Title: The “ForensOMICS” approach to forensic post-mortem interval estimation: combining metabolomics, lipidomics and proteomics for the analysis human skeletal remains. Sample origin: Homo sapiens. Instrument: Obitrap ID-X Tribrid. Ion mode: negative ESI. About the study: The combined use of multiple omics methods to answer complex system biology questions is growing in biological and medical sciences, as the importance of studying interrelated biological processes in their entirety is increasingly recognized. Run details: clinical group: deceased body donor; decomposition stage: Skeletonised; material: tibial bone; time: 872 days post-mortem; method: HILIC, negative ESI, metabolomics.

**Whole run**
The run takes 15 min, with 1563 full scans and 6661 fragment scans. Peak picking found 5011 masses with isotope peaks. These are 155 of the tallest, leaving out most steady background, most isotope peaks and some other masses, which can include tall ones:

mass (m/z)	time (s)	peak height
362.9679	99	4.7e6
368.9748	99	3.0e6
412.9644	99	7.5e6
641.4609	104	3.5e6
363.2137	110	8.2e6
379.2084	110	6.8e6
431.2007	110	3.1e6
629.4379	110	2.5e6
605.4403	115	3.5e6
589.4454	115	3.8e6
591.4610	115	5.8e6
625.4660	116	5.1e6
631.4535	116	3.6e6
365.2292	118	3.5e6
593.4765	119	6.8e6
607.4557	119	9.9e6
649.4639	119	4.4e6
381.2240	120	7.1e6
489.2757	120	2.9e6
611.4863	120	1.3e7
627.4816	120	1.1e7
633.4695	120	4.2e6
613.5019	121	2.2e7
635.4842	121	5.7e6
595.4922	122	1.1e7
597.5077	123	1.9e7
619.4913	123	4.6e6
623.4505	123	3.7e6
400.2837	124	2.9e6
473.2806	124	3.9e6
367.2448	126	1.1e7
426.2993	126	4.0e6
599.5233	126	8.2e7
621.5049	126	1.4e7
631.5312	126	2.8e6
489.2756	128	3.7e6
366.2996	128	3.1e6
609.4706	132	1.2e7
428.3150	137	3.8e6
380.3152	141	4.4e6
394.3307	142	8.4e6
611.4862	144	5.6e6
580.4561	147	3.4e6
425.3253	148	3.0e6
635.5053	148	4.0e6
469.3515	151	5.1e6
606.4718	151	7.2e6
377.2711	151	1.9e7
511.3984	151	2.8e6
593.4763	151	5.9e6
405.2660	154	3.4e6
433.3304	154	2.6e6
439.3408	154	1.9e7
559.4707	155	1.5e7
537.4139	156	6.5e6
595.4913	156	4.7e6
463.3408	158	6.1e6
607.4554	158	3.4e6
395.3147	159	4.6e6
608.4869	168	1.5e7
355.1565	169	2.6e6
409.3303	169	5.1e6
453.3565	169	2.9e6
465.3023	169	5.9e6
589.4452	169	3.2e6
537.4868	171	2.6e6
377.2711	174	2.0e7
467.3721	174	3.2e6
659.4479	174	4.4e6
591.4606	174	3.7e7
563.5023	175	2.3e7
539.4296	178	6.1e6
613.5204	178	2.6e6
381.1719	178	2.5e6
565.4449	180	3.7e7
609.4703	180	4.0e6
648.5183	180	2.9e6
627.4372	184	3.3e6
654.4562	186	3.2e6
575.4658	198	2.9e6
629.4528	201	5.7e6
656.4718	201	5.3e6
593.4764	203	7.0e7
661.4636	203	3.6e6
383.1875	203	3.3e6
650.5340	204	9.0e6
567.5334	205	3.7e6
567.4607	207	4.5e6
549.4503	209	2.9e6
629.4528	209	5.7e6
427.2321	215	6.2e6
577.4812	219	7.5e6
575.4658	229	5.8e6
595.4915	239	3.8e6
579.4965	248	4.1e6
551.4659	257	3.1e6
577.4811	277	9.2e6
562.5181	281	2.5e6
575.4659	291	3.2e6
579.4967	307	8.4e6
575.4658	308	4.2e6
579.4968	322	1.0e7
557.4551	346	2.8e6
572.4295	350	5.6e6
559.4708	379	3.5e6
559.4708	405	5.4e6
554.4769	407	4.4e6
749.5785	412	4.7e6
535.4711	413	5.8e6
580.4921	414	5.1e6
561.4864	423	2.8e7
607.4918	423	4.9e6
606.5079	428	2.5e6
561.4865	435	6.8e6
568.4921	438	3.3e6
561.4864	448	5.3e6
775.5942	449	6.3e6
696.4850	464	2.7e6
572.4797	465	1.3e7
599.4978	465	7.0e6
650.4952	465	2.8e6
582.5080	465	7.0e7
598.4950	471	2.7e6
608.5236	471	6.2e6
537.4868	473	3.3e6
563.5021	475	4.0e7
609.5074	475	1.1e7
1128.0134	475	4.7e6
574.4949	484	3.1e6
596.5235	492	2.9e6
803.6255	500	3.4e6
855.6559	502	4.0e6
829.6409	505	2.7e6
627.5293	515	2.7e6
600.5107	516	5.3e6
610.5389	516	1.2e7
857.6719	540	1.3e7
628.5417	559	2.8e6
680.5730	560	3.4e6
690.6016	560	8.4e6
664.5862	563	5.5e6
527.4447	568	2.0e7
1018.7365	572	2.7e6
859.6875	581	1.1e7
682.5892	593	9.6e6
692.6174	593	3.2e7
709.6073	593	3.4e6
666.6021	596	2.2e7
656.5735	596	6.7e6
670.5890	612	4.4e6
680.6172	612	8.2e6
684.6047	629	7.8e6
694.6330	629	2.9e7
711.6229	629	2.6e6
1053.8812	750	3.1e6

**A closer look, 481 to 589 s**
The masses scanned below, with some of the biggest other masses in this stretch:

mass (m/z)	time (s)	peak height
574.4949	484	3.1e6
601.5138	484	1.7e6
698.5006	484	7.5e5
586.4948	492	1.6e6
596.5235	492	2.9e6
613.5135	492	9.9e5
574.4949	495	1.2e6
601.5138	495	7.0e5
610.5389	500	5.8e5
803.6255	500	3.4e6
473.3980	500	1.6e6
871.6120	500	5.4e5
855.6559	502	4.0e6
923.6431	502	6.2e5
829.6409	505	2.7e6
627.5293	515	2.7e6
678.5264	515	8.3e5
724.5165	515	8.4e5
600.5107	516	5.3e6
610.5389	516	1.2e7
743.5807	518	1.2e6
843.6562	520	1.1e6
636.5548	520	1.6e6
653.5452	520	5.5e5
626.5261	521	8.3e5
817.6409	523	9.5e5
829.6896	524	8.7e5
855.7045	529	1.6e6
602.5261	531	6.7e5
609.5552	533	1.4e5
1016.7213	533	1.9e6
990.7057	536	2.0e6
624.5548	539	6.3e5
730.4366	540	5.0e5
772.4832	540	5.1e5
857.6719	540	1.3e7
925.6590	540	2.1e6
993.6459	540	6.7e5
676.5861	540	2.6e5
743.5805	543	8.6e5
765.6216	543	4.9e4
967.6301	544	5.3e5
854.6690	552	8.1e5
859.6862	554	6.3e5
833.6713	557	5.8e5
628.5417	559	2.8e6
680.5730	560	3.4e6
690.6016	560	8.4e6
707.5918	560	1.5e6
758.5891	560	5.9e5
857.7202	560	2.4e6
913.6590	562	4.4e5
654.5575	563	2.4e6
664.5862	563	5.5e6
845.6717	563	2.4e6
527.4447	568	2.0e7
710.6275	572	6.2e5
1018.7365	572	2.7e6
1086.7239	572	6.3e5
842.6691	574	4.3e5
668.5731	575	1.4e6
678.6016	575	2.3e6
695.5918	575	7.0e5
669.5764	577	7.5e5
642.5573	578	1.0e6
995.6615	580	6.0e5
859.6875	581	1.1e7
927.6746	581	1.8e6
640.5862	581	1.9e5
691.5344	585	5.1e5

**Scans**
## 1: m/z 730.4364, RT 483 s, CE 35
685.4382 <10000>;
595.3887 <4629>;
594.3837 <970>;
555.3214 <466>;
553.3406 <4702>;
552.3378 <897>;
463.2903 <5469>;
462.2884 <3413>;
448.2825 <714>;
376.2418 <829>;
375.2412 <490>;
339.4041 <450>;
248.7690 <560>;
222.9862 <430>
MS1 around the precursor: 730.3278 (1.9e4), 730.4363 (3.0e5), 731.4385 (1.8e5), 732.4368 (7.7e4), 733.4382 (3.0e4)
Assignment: Candidate ion formulas, none certain: C37H64NO13- 0.20.

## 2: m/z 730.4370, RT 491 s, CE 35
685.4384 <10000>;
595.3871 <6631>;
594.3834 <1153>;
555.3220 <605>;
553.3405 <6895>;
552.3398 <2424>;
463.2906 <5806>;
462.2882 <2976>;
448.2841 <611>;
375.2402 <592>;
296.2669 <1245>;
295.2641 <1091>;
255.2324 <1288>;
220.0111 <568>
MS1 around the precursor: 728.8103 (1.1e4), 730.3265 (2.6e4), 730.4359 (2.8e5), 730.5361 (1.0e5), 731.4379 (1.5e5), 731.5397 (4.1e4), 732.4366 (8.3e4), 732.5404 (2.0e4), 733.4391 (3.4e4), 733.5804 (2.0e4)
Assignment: Candidate ion formulas, none certain: C37H64NO13- 0.38.

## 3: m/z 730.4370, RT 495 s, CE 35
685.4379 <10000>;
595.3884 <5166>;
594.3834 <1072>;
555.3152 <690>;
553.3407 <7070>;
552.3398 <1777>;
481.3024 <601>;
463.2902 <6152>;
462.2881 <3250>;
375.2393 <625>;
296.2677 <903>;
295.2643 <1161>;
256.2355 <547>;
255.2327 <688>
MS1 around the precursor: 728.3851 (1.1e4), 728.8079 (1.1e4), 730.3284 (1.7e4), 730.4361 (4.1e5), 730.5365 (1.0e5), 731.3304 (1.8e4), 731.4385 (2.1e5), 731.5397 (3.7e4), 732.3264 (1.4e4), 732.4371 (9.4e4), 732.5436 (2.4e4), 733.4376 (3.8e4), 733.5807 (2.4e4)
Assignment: Candidate ion formulas, none certain: C37H64NO13- 0.44.

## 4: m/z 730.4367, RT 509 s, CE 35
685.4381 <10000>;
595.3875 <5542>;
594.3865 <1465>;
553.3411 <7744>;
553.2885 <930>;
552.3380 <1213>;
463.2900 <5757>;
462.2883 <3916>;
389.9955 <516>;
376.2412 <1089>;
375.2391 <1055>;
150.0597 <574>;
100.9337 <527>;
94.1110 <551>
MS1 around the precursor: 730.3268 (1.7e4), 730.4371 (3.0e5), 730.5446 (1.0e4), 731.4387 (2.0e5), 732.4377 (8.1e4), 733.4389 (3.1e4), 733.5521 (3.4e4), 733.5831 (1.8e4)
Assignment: Candidate ion formulas, none certain: C37H64NO13- 0.47.

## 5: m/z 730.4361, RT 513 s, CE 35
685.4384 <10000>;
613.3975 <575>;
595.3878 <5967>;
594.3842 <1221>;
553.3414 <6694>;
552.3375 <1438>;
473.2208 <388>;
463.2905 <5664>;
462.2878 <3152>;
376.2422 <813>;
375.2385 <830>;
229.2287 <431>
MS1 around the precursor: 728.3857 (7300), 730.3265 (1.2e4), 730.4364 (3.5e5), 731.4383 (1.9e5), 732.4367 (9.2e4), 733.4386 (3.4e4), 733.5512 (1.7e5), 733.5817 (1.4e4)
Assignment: Candidate ion formulas, none certain: C37H64NO13- 0.43.

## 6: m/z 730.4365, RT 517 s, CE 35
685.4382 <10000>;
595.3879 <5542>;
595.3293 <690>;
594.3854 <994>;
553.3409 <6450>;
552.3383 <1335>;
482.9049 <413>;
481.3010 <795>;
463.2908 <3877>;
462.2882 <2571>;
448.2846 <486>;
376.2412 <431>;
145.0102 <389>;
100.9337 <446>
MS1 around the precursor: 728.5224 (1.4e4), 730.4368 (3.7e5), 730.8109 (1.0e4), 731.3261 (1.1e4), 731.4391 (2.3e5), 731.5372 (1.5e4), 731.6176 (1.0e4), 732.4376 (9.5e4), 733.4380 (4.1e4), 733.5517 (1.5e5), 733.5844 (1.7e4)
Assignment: Candidate ion formulas, none certain: C37H64NO13- 0.21.

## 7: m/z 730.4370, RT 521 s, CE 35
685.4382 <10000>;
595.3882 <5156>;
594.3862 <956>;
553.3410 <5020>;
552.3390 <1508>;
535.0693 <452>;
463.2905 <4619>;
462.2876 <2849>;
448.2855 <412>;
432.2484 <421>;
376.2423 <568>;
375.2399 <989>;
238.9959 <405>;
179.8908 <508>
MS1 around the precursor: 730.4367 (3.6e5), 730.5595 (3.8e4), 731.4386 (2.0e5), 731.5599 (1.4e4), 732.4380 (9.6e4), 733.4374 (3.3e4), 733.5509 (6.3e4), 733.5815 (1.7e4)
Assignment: Candidate ion formulas, none certain: C37H64NO13- 0.49.

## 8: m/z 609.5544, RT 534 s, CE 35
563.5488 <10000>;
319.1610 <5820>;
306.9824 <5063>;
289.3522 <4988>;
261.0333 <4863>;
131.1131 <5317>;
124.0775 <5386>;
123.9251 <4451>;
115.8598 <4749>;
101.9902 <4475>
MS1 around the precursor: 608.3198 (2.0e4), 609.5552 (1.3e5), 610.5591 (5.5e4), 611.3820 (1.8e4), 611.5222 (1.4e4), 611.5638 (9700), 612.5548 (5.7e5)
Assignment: Ion formula C37H73N2O4-; adduct and structure open. This scan alone may not settle the call. Much of the strong signal is not assigned to this ion.

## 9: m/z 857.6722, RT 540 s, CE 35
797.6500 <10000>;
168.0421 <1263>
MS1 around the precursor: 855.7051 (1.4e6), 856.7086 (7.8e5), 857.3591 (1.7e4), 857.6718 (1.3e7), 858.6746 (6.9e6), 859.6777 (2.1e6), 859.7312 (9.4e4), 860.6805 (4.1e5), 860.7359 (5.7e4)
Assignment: Lipid SM 42:2;O2 (C47H93N2O6P, [M+HCOO]-); chains and positions are not fixed.
Annotated peaks: 168.0421 C4H11NO4P-; 797.6500 C46H90N2O6P- (C2H4O2 lost)

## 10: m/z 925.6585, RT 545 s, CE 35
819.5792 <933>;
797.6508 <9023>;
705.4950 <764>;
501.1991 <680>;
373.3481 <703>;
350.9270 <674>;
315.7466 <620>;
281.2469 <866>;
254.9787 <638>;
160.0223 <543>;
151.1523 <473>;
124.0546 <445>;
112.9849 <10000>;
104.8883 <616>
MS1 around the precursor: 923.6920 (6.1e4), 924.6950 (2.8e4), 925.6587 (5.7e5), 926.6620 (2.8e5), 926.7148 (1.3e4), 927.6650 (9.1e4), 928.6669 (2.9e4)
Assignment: Comes out with scan 9, and together they fit one molecule, C47H93N2O6P, as [M+HCOO]- there and [M+HCOO+HCOONa]- here. So this ion is probably C49H95N2NaO10P-.
Annotated peaks: 112.9849 C2H2NaO4-; 160.0223 C3H7NNaO5-; 373.3481 C26H45O-

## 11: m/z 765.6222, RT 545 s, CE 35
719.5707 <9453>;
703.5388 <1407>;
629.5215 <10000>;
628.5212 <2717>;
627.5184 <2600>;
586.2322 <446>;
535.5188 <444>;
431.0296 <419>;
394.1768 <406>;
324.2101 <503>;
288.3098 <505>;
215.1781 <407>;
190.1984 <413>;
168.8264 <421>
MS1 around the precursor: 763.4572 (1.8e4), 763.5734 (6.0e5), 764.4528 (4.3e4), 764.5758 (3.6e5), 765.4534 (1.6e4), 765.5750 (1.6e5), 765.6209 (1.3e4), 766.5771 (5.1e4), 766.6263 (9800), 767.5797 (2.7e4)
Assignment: Best ion formula, uncertain: C46H85O8-. Another ion of the same compound would help confirm this. Much of the strong signal is not assigned to this ion. The spectrum may be mixed.

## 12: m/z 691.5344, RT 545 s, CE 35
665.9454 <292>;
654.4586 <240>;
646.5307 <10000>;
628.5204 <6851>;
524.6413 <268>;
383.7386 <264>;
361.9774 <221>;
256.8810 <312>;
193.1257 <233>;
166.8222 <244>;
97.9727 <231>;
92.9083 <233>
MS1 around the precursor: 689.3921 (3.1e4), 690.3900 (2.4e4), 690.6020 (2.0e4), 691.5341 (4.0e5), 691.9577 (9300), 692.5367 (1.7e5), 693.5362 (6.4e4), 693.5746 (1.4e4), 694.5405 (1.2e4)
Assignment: Reads as inorganic or metal-containing ion. This scan alone may not settle the call.

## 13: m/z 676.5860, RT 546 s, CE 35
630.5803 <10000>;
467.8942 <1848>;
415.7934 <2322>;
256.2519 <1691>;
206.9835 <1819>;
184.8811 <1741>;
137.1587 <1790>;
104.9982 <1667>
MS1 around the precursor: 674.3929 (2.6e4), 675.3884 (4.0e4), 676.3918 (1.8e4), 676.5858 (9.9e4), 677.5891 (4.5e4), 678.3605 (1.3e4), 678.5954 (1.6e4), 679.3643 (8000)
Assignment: Best ion formula, uncertain: C42H78NO5-.
Annotated peaks: 630.5803 C41H76NO3- (CH2O2 lost)

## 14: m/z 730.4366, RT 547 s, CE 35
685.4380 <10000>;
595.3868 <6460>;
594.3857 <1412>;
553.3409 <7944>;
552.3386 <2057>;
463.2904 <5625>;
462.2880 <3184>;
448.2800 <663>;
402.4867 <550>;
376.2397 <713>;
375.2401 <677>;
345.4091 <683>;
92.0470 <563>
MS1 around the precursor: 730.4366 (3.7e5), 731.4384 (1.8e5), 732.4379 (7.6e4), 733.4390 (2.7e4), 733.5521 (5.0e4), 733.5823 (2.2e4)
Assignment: Candidate ion formulas, none certain: C37H64NO13- 0.20.

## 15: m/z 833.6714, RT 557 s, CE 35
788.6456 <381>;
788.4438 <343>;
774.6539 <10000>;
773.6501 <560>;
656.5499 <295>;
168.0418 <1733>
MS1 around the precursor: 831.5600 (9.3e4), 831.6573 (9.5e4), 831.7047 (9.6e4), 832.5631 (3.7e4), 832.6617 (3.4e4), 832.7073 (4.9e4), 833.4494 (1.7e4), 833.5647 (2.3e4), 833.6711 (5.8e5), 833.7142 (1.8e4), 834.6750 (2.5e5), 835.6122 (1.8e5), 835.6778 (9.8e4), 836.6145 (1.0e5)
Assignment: Probably SM 40:0;O2, C45H93N2O6P, as [M+HCOO]-. This scan alone may not settle the call.
Annotated peaks: 168.0418 C4H11NO4P-; 773.6501 C44H90N2O6P- (C2H4O2 lost)

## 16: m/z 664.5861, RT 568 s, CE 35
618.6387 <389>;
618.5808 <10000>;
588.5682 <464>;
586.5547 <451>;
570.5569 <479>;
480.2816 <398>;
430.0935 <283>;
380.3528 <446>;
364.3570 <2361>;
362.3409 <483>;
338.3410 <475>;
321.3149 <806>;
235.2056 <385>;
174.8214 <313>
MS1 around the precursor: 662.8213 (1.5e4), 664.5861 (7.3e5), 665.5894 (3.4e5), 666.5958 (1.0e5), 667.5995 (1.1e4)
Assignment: Ion formula C41H78NO5-; adduct and structure open. Likely class: Fatty Acyls.
Annotated peaks: 321.3149 C22H41O-; 338.3410 C22H44NO-; 362.3409 C24H44NO-; 364.3570 C24H46NO-; 380.3528 C24H46NO2-; 570.5569 C39H72NO- (C2H6O4 lost); 586.5547 C39H72NO2- (C2H6O3 lost); 588.5682 C39H74NO2- (C2H4O3 lost); 618.5808 C40H76NO3- (CH2O2 lost)

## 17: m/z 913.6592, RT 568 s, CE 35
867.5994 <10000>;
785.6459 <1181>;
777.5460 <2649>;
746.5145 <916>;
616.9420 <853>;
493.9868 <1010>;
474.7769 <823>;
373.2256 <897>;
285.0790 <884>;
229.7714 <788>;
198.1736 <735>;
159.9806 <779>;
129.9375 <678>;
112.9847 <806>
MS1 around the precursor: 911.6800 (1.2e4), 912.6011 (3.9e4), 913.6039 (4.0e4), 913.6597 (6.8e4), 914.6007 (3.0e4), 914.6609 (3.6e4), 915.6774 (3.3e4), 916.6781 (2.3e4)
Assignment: Ion formula C48H95N2NaO10P-; adduct and structure open. Another ion of the same compound would help confirm this.
Annotated peaks: 112.9847 C2H2NaO4-; 159.9806 C4H3NO4P-; 867.5994 C47H89NaO10P- (CH6N2 lost)

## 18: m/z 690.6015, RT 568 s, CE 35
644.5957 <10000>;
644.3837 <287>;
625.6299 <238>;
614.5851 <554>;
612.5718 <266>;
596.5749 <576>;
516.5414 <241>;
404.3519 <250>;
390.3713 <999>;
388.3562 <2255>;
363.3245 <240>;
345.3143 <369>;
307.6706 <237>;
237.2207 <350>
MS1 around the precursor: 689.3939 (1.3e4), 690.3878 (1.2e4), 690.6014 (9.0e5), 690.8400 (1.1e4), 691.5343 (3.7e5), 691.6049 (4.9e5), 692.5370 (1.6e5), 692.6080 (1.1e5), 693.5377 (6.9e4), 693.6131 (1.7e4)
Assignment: Ion formula C43H80NO5-; adduct and structure open.
Annotated peaks: 388.3562 C26H46NO-; 390.3713 C26H48NO-; 596.5749 C41H74NO- (C2H6O4 lost); 614.5851 C41H76NO2- (C2H4O3 lost); 644.5957 C42H78NO3- (CH2O2 lost)

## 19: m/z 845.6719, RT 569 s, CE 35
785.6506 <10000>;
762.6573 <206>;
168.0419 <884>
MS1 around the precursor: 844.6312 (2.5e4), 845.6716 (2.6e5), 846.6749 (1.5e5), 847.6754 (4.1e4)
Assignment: Lipid: SM 41:1;O2 (C46H93N2O6P, [M+HCOO]-). Only the total of carbons and double bonds is known.
Annotated peaks: 168.0419 C4H11NO4P-; 785.6506 C45H90N2O6P- (C2H4O2 lost)

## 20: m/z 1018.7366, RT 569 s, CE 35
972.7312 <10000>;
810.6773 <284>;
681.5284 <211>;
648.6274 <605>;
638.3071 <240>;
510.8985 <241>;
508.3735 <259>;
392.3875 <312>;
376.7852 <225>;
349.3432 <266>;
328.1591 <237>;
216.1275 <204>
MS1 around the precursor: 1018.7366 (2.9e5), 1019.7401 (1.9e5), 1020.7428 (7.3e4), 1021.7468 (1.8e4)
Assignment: Ion formula C55H104NO15-; adduct and structure open. Likely class: Sphingolipids.
Annotated peaks: 648.6274 C42H82NO3-; 972.7312 C54H102NO13- (CH2O2 lost)

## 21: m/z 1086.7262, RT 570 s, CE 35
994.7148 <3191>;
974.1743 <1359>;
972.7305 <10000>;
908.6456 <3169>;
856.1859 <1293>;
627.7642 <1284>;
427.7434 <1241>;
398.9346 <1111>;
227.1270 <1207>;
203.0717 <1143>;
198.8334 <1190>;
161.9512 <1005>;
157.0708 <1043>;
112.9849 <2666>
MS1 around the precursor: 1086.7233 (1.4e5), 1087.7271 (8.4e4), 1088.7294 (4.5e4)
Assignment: Ion formula C56H105NNaO17-; adduct and structure open. Another ion of the same compound would help confirm this.
Annotated peaks: 112.9849 C2H2NaO4-; 203.0717 C12H11O3-; 908.6456 C49H91NNaO12-

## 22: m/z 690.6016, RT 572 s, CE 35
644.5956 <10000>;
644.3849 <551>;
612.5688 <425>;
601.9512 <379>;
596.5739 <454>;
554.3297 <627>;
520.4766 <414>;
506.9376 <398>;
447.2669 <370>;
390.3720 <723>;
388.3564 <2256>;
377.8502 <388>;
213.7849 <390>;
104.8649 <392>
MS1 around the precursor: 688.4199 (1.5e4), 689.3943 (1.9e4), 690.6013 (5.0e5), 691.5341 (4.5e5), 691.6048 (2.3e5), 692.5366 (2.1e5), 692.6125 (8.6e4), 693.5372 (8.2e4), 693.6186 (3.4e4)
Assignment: Ion formula C43H80NO5-; adduct and structure open.
Annotated peaks: 388.3564 C26H46NO-; 390.3720 C26H48NO-; 520.4766 C33H62NO3-; 596.5739 C41H74NO- (C2H6O4 lost); 612.5688 C41H74NO2- (C2H6O3 lost); 644.5956 C42H78NO3- (CH2O2 lost)

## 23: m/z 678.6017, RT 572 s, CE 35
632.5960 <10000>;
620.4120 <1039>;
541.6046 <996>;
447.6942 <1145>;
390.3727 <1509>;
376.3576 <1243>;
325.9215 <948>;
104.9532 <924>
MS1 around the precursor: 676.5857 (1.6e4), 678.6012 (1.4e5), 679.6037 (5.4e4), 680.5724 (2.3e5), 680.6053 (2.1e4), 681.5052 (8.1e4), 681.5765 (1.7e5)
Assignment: Ion formula C42H80NO5-; adduct and structure open.
Annotated peaks: 376.3576 C25H46NO-; 390.3727 C26H48NO-; 632.5960 C41H78NO3- (CH2O2 lost)

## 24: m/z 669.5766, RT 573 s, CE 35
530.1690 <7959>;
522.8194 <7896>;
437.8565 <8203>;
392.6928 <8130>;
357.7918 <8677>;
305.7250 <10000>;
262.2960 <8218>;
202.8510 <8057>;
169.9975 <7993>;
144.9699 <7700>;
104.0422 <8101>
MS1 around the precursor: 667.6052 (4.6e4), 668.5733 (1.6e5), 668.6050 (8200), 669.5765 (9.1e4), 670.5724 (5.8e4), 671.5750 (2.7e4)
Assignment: Reads as inorganic or metal-containing ion.

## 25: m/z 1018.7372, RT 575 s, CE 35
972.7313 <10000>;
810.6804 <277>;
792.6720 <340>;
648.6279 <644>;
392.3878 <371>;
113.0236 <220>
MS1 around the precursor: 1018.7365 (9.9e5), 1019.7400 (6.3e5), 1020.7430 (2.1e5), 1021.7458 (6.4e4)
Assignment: Ion formula C55H104NO15-; adduct and structure open. Likely class: Sphingolipids.
Annotated peaks: 648.6279 C42H82NO3-; 972.7313 C54H102NO13- (CH2O2 lost)

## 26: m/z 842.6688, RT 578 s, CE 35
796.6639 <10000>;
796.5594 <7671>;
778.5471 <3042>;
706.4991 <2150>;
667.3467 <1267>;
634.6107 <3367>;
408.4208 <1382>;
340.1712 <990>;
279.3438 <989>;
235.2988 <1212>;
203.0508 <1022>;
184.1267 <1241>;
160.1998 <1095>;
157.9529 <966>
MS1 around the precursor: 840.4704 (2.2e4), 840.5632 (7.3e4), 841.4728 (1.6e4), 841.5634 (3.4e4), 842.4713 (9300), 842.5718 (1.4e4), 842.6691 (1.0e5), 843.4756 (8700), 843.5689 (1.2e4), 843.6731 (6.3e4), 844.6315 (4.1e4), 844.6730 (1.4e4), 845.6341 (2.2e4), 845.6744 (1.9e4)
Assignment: Ion formula C48H92NO10-; adduct and structure open.
Annotated peaks: 408.4208 C27H54NO-; 634.6107 C41H80NO3-; 796.6639 C47H90NO8- (CH2O2 lost)

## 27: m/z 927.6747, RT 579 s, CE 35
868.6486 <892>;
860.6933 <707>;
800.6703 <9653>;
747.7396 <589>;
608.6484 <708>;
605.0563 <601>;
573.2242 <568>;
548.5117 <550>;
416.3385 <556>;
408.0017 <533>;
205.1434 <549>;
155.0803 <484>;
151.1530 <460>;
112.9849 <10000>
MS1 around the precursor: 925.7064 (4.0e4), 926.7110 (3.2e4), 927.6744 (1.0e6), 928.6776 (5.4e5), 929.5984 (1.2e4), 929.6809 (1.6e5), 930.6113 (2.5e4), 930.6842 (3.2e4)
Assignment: Ion formula C49H97N2NaO10P-; adduct and structure open. Another ion of the same compound would help confirm this.
Annotated peaks: 112.9849 C2H2NaO4-; 155.0803 C5H12N2NaO2-; 205.1434 C10H21O4-

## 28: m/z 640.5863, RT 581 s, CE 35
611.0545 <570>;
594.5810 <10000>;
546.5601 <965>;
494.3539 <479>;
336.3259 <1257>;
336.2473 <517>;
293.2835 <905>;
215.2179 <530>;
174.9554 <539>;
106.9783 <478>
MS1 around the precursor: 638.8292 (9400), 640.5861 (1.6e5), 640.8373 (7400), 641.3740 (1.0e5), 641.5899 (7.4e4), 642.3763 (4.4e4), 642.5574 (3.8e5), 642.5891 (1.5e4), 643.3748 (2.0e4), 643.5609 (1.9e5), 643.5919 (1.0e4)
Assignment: Ion formula C39H78NO5-; adduct and structure open. Likely class: Sphingolipids.
Annotated peaks: 293.2835 C20H37O-; 336.3259 C22H42NO-; 546.5601 C37H72NO- (C2H6O4 lost); 594.5810 C38H76NO3- (CH2O2 lost)

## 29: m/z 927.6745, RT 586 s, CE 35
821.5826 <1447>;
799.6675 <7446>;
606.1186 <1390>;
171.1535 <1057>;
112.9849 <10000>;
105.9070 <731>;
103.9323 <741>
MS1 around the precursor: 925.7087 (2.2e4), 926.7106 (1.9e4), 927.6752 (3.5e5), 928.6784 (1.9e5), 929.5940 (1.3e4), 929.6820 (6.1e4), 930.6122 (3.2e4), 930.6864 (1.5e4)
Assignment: Ion formula C49H97N2NaO10P-; adduct and structure open. Another ion of the same compound would help confirm this.
Annotated peaks: 112.9849 C2H2NaO4-

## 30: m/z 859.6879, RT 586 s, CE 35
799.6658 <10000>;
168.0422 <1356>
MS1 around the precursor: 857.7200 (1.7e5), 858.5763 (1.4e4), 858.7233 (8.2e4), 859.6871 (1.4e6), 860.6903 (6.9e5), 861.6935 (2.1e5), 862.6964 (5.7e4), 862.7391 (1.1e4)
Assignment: [M+HCOO]- of SM 42:1;O2, C47H95N2O6P (rule-based lipid annotation).
Annotated peaks: 168.0422 C4H11NO4P-; 799.6658 C46H92N2O6P- (C2H4O2 lost)

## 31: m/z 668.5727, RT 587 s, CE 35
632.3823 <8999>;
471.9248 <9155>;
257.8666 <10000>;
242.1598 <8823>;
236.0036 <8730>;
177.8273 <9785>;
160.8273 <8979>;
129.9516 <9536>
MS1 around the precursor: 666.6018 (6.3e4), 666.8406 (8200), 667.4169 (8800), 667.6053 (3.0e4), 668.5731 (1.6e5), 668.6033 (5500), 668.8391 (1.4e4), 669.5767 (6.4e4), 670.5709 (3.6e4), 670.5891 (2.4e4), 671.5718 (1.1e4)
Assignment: This mass peaks at the same time as that of scan 23, and the two masses fit one molecule, C41H79NO3, as [M+HCOO]- there and [M+Cl]- here. Without that clue: Reads as inorganic or metal-containing ion.

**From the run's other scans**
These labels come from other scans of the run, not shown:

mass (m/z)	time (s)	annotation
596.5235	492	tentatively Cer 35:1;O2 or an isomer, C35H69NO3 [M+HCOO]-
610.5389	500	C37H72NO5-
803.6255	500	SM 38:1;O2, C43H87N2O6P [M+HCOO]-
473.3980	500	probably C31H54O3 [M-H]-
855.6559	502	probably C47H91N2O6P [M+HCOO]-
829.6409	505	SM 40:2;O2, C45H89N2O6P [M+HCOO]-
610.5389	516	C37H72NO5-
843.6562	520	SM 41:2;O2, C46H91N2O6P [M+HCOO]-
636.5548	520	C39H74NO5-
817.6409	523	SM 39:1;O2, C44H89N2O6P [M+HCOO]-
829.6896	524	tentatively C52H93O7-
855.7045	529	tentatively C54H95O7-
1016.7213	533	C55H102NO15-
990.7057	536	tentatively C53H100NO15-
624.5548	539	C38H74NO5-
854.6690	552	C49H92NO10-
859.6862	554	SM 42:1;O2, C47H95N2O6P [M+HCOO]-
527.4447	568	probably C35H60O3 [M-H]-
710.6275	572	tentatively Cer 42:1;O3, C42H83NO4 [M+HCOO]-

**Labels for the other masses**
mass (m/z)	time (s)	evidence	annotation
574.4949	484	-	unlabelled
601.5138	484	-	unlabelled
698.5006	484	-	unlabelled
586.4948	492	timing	probably [M+Cl]- of the molecule that gives 596.5235 (tentatively Cer 35:1;O2 or an isomer)
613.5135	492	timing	probably [M+NO3]- of the molecule that gives 596.5235 (tentatively Cer 35:1;O2 or an isomer)
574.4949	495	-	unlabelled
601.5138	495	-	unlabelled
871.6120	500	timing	probably [M+HCOO+HCOONa]- of the molecule that gives 803.6255 (SM 38:1;O2)
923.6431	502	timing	probably [M+HCOO+HCOONa]- of the molecule that gives 855.6559 (C47H91N2O6P)
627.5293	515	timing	probably [M+NO3]- of the molecule that gives 610.5389 (C36H71NO3)
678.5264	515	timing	probably [M+HCOO+HCOONa]- of the molecule that gives 610.5389 (C36H71NO3)
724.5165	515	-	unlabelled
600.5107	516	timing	probably [M+Cl]- of the molecule that gives 610.5389 (C36H71NO3)
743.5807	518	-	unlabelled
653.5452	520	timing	probably [M+NO3]- of the molecule that gives 636.5548 (C38H73NO3)
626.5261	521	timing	probably [M+Cl]- of the molecule that gives 636.5548 (C38H73NO3)
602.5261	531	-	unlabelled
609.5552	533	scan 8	probably C37H73N2O4- (the spectrum may be mixed)
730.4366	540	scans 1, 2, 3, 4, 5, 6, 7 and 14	unlabelled
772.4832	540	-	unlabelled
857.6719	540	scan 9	SM 42:2;O2, C47H93N2O6P [M+HCOO]-
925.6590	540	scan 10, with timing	probably [M+HCOO+HCOONa]- of the molecule that gives 857.6719 (SM 42:2;O2)
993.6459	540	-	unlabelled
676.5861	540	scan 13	tentatively C42H78NO5-
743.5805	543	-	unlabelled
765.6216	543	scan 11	tentatively C46H85O8- (the spectrum may be mixed)
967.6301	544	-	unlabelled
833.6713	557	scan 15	likely SM 40:0;O2, C45H93N2O6P [M+HCOO]-
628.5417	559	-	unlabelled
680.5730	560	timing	probably [M+Cl]- of the molecule that gives 690.6016 (C42H79NO3)
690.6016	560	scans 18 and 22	C43H80NO5-, which with 680.5730, 707.5918 and 758.5891 fits [M+HCOO]- of C42H79NO3
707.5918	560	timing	probably [M+NO3]- of the molecule that gives 690.6016 (C42H79NO3)
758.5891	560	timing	probably [M+HCOO+HCOONa]- of the molecule that gives 690.6016 (C42H79NO3)
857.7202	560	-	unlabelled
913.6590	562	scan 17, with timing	probably [M+HCOO+HCOONa]- of the molecule that gives 845.6717 (SM 41:1;O2)
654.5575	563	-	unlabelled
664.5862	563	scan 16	C41H78NO5-
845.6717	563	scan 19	SM 41:1;O2, C46H93N2O6P [M+HCOO]-
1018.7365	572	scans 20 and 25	C55H104NO15-
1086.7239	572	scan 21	probably C56H105NNaO17-
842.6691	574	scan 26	C48H92NO10-
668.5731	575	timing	probably [M+Cl]- of the molecule that gives 678.6016 (C41H79NO3)
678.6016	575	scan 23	C42H80NO5-, which with 668.5731 and 695.5918 fits [M+HCOO]- of C41H79NO3
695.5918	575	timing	probably [M+NO3]- of the molecule that gives 678.6016 (C41H79NO3)
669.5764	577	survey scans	probably an isotope peak of 668.5731
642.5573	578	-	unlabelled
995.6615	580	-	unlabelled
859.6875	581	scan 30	SM 42:1;O2, C47H95N2O6P [M+HCOO]-
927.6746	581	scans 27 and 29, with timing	probably [M+HCOO+HCOONa]- of the molecule that gives 859.6875 (SM 42:1;O2)
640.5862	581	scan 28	C39H78NO5-
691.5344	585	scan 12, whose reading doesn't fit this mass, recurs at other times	unlabelled (perhaps background, or a peak's tail)

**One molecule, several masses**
- At 492 s, 3 masses probably come from one molecule, tentatively Cer 35:1;O2 or an isomer (C35H69NO3): 596.5235 [M+HCOO]-, 586.4948 [M+Cl]- and 613.5135 [M+NO3]-.
- At 500 s, 2 masses probably come from one molecule, SM 38:1;O2 (C43H87N2O6P): 803.6255 [M+HCOO]- and 871.6120 [M+HCOO+HCOONa]-.
- At 502 s, 2 masses probably come from one molecule, C47H91N2O6P: 855.6559 [M+HCOO]- and 923.6431 [M+HCOO+HCOONa]-.
- At 516 s, 4 masses probably come from one molecule, C36H71NO3: 610.5389 [M+HCOO]-, 600.5107 [M+Cl]-, 627.5293 [M+NO3]- and 678.5264 [M+HCOO+HCOONa]-.
- At 520 s, 3 masses probably come from one molecule, C38H73NO3: 636.5548 [M+HCOO]-, 626.5261 [M+Cl]- and 653.5452 [M+NO3]-.
- At 540 s, 2 masses probably come from one molecule, SM 42:2;O2 (C47H93N2O6P): 857.6719 [M+HCOO]- and 925.6590 [M+HCOO+HCOONa]-.
- At 560 s, 4 masses probably come from one molecule, C42H79NO3: 690.6016 [M+HCOO]-, 680.5730 [M+Cl]-, 707.5918 [M+NO3]- and 758.5891 [M+HCOO+HCOONa]-.
- At 563 s, 2 masses probably come from one molecule, SM 41:1;O2 (C46H93N2O6P): 845.6717 [M+HCOO]- and 913.6590 [M+HCOO+HCOONa]-.
- At 575 s, 3 masses probably come from one molecule, C41H79NO3: 678.6016 [M+HCOO]-, 668.5731 [M+Cl]- and 695.5918 [M+NO3]-.
- At 581 s, 2 masses probably come from one molecule, SM 42:1;O2 (C47H95N2O6P): 859.6875 [M+HCOO]- and 927.6746 [M+HCOO+HCOONa]-.